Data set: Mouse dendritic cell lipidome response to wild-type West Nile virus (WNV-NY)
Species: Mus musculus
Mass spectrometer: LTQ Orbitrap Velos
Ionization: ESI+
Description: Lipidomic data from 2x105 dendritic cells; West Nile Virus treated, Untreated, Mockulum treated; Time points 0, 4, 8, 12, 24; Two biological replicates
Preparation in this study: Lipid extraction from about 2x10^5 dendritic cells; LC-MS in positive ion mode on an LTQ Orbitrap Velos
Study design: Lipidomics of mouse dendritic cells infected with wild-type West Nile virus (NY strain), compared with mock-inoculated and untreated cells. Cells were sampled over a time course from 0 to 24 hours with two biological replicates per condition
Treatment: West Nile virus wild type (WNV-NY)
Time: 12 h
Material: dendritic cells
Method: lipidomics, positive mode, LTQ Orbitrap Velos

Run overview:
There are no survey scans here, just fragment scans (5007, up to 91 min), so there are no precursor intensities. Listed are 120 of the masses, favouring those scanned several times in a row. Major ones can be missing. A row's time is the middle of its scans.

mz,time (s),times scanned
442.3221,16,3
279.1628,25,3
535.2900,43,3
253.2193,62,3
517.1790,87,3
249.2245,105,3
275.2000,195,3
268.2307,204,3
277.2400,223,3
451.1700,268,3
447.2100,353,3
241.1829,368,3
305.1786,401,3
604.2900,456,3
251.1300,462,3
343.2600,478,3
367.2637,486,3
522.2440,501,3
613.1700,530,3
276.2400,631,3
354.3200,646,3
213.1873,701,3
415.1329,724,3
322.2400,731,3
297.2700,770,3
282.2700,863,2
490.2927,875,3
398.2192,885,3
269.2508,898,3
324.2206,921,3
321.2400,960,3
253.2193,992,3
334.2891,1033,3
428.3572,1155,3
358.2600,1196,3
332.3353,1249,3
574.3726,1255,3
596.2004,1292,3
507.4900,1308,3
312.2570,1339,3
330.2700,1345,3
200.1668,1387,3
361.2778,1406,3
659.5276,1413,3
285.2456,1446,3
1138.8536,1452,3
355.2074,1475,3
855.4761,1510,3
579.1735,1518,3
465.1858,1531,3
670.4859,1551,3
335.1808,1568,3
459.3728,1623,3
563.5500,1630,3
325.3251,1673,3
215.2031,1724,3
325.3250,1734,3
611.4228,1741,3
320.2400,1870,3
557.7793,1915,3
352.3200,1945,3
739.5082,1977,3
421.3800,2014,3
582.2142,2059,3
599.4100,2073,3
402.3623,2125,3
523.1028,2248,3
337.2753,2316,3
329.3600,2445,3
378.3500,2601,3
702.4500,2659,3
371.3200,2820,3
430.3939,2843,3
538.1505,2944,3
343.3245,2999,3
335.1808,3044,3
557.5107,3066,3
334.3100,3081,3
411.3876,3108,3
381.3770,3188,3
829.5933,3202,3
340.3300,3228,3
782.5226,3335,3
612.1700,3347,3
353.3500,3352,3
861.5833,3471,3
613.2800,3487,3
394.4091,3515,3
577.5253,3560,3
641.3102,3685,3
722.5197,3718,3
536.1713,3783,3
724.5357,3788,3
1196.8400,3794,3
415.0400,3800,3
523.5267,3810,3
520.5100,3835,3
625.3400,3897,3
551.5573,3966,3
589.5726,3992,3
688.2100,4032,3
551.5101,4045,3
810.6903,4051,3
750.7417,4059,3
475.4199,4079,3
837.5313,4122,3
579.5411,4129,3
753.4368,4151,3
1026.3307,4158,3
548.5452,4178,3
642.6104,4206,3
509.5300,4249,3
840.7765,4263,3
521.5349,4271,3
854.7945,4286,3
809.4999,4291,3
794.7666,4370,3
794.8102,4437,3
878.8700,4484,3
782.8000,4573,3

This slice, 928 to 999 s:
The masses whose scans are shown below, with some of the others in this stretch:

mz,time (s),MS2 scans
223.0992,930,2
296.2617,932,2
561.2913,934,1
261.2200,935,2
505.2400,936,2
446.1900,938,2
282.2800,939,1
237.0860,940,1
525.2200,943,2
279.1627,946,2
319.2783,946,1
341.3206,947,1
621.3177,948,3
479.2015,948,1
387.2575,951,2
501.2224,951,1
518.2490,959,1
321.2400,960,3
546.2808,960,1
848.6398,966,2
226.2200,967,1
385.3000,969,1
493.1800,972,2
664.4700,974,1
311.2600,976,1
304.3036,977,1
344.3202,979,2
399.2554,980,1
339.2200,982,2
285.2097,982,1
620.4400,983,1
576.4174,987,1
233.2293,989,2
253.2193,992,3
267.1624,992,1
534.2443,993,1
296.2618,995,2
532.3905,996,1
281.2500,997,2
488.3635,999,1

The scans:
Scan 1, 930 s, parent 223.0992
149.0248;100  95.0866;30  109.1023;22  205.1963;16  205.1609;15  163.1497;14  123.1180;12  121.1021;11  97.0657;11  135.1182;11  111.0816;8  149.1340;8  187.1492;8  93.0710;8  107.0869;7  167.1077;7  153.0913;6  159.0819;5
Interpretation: C12H15O4+; most likely C12H14O4 as [M+H]+. No structure assigned.
Peaks: 93.0710 = C7H9+; 95.0866 = C7H11+; 97.0657 = C6H9O+; 107.0869 = C8H11+; 109.1023 = C8H13+; 111.0816 = C7H11O+; 121.1021 = C9H13+; 123.1180 = C9H15+ loss of C3O4; 135.1182 = C10H15+ loss of C2O4; 149.0248 = C8H5O3+ loss of C4H10O; 153.0913 = C9H13O2+ loss of C3H2O2; 159.0819 = C11H11O+ loss of CH2O2 + H2O; 167.1077 = C10H15O2+ loss of C2O2
Structure candidates for C12H14O4 [M+H]+, most likely first: Diethyl phthalate, CCOC(=O)c1ccccc1C(=O)OCC, p=26%; Monobutyl phthalate, CCCCOC(=O)c1ccccc1C(=O)O, p=9%; none of these, p=65%

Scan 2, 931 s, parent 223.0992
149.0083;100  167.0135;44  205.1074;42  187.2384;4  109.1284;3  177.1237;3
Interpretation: Best ion formula, uncertain: C12H15O4+. A better scan would help confirm this. Much of the strong signal is not assigned to this ion.

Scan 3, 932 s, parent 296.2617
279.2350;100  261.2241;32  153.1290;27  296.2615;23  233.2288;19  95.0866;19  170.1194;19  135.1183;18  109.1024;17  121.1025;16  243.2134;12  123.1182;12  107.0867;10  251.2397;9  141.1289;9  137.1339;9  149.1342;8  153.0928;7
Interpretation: C18H34NO2+; most likely C18H33NO2 as [M+H]+. No structure assigned.
Peaks: 95.0866 = C7H11+; 107.0867 = C8H11+; 109.1024 = C8H13+; 121.1025 = C9H13+; 123.1182 = C9H15+; 135.1183 = C10H15+; 137.1339 = C10H17+; 141.1289 = C9H17O+; 149.1342 = C11H17+; 153.0928 = C9H13O2+; 153.1290 = C10H17O+; 170.1194 = C9H16NO2+; 233.2288 = C17H29+ loss of CH5NO2; 243.2134 = C18H27+ loss of 2 H2O + NH3; 251.2397 = C17H31O+ loss of CH3NO; 261.2241 = C18H29O+ loss of H2O + NH3; 279.2350 = C18H31O2+ loss of NH3; 296.2615 = precursor

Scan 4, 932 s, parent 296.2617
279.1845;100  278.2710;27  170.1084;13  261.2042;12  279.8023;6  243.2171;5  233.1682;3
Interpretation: Best ion formula, uncertain: C18H34NO2+. A better scan would help confirm this. Much of the strong signal is not assigned to this ion.

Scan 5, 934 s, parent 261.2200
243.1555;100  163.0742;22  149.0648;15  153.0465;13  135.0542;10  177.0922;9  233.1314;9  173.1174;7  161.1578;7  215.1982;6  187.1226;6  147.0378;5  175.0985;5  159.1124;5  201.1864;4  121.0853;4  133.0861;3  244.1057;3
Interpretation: Best ion formula, uncertain: C18H29O+. May be an in-source fragment. Much of the strong signal is not assigned to this ion.

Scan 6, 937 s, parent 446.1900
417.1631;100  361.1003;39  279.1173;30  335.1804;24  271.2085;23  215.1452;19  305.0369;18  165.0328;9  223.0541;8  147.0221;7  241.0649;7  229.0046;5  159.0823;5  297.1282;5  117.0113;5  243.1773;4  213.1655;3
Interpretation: No formula scored well. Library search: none.

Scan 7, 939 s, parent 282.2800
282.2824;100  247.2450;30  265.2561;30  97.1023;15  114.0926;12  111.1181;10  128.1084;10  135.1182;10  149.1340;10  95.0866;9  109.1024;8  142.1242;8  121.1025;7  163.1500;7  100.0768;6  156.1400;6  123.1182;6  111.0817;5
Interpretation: Tentatively the lipid FA 18:1 amide (C18H35NO, [M+H]+).
Peaks: 95.0866 = C7H11+; 97.1023 = C7H13+; 100.0768 = C5H10NO+; 109.1024 = C8H13+; 111.0817 = C7H11O+; 111.1181 = C8H15+; 114.0926 = C6H12NO+; 121.1025 = C9H13+; 123.1182 = C9H15+; 128.1084 = C7H14NO+; 135.1182 = C10H15+; 142.1242 = C8H16NO+; 149.1340 = C11H17+; 156.1400 = C9H18NO+; 247.2450 = C18H31+ loss of H2O + NH3; 265.2561 = C18H33O+ loss of NH3; 282.2824 = precursor

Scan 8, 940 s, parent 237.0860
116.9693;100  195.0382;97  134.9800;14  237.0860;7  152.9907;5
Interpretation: Reads as calcium adduct ion (CaC8H21O3S+).

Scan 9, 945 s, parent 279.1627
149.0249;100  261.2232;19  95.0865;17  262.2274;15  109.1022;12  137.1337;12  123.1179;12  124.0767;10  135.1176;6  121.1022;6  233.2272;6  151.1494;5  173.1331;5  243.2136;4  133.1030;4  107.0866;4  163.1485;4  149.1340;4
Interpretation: C16H23O4+; most likely C16H22O4 as [M+H]+. No structure assigned. A better scan would help confirm this.
Peaks: 95.0865 = C7H11+; 107.0866 = C8H11+; 109.1022 = C8H13+; 121.1022 = C9H13+; 123.1179 = C9H15+; 133.1030 = C10H13+; 135.1176 = C10H15+; 137.1337 = C10H17+; 149.0249 = C8H5O3+; 151.1494 = C11H19+; 173.1331 = C13H17+
Structure candidates for C16H22O4 [M+H]+, most likely first: Dibutyl phthalate, CCCCOC(=O)c1ccccc1C(=O)OCCCC, p=25%; Diisobutyl phthalate, CC(C)COC(=O)c1ccccc1C(=O)OCC(C)C, p=7%; MEHP, CCCCC(CC)COC(=O)c1ccccc1C(=O)O, p=3%; none of these, p=65%

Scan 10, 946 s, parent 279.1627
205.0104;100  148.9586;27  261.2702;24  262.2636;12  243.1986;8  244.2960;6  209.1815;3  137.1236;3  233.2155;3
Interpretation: Best ion formula, uncertain: C16H23O4+. A better scan would help confirm this. Much of the strong signal is not assigned to this ion.

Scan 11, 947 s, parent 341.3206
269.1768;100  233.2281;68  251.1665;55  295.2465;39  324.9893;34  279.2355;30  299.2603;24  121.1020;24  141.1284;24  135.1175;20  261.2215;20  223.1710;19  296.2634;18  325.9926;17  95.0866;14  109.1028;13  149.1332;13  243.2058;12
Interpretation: Best ion formula, uncertain: C20H41N2O2+. A better scan would help confirm this.

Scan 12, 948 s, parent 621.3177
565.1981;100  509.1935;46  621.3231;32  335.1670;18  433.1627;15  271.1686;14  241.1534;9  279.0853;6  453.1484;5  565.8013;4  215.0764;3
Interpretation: Ion formula C33H51O7P2+; adduct and structure open. A better scan would help confirm this.

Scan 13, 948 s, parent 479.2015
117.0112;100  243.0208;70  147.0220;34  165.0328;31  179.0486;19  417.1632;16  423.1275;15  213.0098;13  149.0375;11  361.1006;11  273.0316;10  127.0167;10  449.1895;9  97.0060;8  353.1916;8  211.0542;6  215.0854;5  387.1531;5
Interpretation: Best ion formula, uncertain: C21H37O8P2+.
Peaks: 97.0060 = CH6O3P+; 127.0167 = C2H8O4P+; 147.0220 = C5H8O3P+; 149.0375 = C5H10O3P+; 165.0328 = C5H10O4P+; 179.0486 = C6H12O4P+; 273.0316 = C7H15O7P2+; 353.1916 = C19H30O4P+; 361.1006 = C15H23O6P2+; 387.1531 = C18H29O5P2+ loss of C3H8O3; 417.1632 = C19H31O6P2+ loss of C2H6O2; 449.1895 = C20H35O7P2+ loss of CH2O

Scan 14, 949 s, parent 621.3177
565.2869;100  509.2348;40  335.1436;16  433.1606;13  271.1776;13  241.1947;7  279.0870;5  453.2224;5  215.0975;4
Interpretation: C33H51O7P2+; most likely C33H50O7P2 as [M+H]+. No structure assigned. Likely class: Benzene and substituted derivatives. A better scan would help confirm this.
Peaks: 433.1606 = C19H31O7P2+; 565.2869 = C30H47O6P2+ loss of C3H4O
Structure candidates for C33H50O7P2 [M+H]+, most likely first: CC(C)(C)c1ccc(OP2OCC3(CO2)COP(=O)(Oc2ccc(C(C)(C)C)cc2C(C)(C)C)OC3)c(C(C)(C)C)c1, p=29%; CC(C)(C)c1ccc(OP2(=O)OCC3(CO2)COP(=O)(c2ccc(C(C)(C)C)cc2C(C)(C)C)OC3)c(C(C)(C)C)c1 (in silico), p=3%; none of these, p=68%

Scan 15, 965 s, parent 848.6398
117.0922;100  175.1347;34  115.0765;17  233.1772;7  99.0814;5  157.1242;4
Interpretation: [M+NH4]+ of C42H86O15, probably CC(O)COC(C)COC(C)COC(C)COC(C)COC(C)COC(C)COC(C)COC(C)COC(C)COC(C)COC(C)COC(C)COC(C)CO. Likely class: Organooxygen compounds.
Peaks: 99.0814 = C6H11O+; 115.0765 = C6H11O2+; 117.0922 = C6H13O2+; 157.1242 = C9H17O2+; 175.1347 = C9H19O3+; 233.1772 = C12H25O4+
Structure candidates for C42H86O15 [M+NH4]+, most likely first: CC(O)COC(C)COC(C)COC(C)COC(C)COC(C)COC(C)COC(C)COC(C)COC(C)COC(C)COC(C)COC(C)COC(C)CO, p=77%; none of these, p=23%

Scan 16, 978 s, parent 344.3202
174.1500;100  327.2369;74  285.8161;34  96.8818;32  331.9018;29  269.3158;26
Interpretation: Best ion formula, uncertain: C20H42NO3+.

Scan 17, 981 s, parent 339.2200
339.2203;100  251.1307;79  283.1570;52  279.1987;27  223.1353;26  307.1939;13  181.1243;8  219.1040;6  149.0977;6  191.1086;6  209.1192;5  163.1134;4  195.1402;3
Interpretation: C19H31O5+; most likely C19H30O5 as [M+H]+. No structure assigned.
Peaks: 149.0977 = C10H13O+; 163.1134 = C11H15O+; 181.1243 = C11H17O2+; 191.1086 = C12H15O2+; 195.1402 = C12H19O2+; 209.1192 = C12H17O3+; 223.1353 = C13H19O3+; 251.1307 = C14H19O4+ loss of C5H12O; 279.1987 = C17H27O3+ loss of C2H4O2; 283.1570 = C15H23O5+ loss of C4H8; 307.1939 = C18H27O4+ loss of CH4O; 339.2203 = precursor

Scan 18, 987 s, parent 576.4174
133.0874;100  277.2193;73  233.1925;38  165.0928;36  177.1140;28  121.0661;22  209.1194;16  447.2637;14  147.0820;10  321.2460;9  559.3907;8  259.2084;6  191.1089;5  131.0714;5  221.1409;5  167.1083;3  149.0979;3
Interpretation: Tentatively Anapoe-X-114, CC(C)(C)CC(C)(C)c1ccc(OCCOCCOCCOCCOCCOCCOCCOCCO)cc1 (C30H54O9, [M+NH4]+). Likely class: Benzene and substituted derivatives.
Peaks: 121.0661 = C8H9O+; 131.0714 = C6H11O3+; 133.0874 = C6H13O3+; 147.0820 = C10H11O+; 165.0928 = C10H13O2+; 177.1140 = C8H17O4+; 191.1089 = C12H15O2+; 209.1194 = C12H17O3+; 221.1409 = C10H21O5+; 233.1925 = C16H25O+; 259.2084 = C18H27O+; 277.2193 = C18H29O2+; 447.2637 = C22H39O9+; 559.3907 = C30H55O9+ loss of NH3
Structure candidates for C30H54O9 [M+NH4]+, most likely first: Anapoe-X-114, CC(C)(C)CC(C)(C)c1ccc(OCCOCCOCCOCCOCCOCCOCCOCCO)cc1, p=61%; none of these, p=39%

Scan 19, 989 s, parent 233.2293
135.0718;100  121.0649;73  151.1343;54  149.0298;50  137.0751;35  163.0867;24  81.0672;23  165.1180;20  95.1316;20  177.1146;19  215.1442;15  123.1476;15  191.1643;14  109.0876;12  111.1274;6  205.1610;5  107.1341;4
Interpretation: Ion formula C17H29+; adduct and structure open. A better scan would help confirm this. Much of the strong signal is not assigned to this ion.

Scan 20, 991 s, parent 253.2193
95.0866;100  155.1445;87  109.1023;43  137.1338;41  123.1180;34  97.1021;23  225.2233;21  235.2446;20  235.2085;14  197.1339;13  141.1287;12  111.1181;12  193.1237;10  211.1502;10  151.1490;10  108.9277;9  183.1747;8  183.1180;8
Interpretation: Ion formula C16H29O2+; adduct and structure open.
Peaks: 95.0866 = C7H11+; 97.1021 = C7H13+; 109.1023 = C8H13+; 111.1181 = C8H15+; 123.1180 = C9H15+; 137.1338 = C10H17+; 141.1287 = C9H17O+; 151.1490 = C11H19+; 155.1445 = C10H19O+ loss of C6H10O; 183.1747 = C12H23O+ loss of C4H6O; 225.2233 = C15H29O+ loss of CO; 235.2085 = C16H27O+ loss of H2O

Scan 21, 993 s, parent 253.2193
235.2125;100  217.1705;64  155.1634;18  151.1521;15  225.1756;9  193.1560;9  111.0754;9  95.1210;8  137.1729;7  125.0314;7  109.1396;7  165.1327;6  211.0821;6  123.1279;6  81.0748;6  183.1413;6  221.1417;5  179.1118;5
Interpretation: Ion formula C16H29O2+; adduct and structure open. A better scan would help confirm this.

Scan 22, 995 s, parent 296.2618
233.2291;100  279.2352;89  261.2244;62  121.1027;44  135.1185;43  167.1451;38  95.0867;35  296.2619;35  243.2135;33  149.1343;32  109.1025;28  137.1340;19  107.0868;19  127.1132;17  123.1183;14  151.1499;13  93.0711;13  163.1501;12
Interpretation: Ion formula C18H34NO2+; adduct and structure open.
Peaks: 93.0711 = C7H9+; 95.0867 = C7H11+; 107.0868 = C8H11+; 109.1025 = C8H13+; 121.1027 = C9H13+; 123.1183 = C9H15+; 127.1132 = C8H15O+; 135.1185 = C10H15+; 137.1340 = C10H17+; 149.1343 = C11H17+; 151.1499 = C11H19+; 163.1501 = C12H19+; 167.1451 = C11H19O+; 233.2291 = C17H29+ loss of CH5NO2; 243.2135 = C18H27+ loss of 2 H2O + NH3; 261.2244 = C18H29O+ loss of H2O + NH3; 279.2352 = C18H31O2+ loss of NH3; 296.2619 = precursor

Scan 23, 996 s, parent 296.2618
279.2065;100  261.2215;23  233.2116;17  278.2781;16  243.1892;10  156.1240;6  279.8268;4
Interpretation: Best ion formula, uncertain: C18H34NO2+. A better scan would help confirm this. Much of the strong signal is not assigned to this ion.

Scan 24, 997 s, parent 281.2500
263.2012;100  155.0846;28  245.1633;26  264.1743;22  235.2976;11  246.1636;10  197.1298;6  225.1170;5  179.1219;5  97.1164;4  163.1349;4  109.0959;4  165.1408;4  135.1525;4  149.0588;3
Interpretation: Best ion formula, uncertain: C18H33O2+. A better scan would help confirm this. Much of the strong signal is not assigned to this ion.

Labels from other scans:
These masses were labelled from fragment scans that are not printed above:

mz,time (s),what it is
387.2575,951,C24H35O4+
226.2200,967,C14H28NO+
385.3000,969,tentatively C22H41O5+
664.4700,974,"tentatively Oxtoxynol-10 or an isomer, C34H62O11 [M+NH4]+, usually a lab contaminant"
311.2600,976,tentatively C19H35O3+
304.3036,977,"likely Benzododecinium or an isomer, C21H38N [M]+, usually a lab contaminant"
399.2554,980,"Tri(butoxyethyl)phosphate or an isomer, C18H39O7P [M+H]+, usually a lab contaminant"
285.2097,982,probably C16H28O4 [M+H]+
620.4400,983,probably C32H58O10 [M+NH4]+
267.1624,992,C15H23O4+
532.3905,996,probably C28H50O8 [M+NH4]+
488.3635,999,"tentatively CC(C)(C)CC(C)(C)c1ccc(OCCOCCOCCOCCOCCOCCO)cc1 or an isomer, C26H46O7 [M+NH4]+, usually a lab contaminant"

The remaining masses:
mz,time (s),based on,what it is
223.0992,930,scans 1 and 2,probably C12H14O4 [M+H]+
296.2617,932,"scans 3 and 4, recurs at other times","probably C18H33NO2 [M+H]+ (perhaps background, or a peak's tail)"
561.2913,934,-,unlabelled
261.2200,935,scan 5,tentatively C18H29O+ (the spectrum may be mixed)
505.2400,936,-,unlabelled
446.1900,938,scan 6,unlabelled
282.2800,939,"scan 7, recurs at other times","tentatively FA 18:1 amide, C18H35NO [M+H]+, usually a lab contaminant (perhaps background, or a peak's tail)"
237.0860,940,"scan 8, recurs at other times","probably a calcium adduct ion (perhaps background, or a peak's tail)"
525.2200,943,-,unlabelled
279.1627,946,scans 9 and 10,probably C16H22O4 [M+H]+
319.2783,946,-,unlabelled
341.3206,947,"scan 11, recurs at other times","tentatively C20H41N2O2+ (perhaps background, or a peak's tail)"
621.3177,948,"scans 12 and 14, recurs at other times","probably C33H50O7P2 [M+H]+ (perhaps background, or a peak's tail)"
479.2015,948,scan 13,tentatively C21H37O8P2+
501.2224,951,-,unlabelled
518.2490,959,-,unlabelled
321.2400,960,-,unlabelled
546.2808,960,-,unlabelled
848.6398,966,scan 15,"likely CC(O)COC(C)COC(C)COC(C)COC(C)COC(C)COC(C)COC(C)COC(C)COC(C)COC(C)COC(C)COC(C)COC(C)CO, C42H86O15 [M+NH4]+, usually a lab contaminant"
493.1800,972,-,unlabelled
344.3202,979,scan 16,tentatively C20H42NO3+
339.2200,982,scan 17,probably C19H30O5 [M+H]+
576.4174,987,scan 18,"tentatively Anapoe-X-114, C30H54O9 [M+NH4]+, usually a lab contaminant"
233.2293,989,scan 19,probably C17H29+ (the spectrum may be mixed)
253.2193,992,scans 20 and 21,C16H29O2+
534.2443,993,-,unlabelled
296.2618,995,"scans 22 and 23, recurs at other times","C18H34NO2+ (perhaps background, or a peak's tail)"
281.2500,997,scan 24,tentatively C18H33O2+ (the spectrum may be mixed)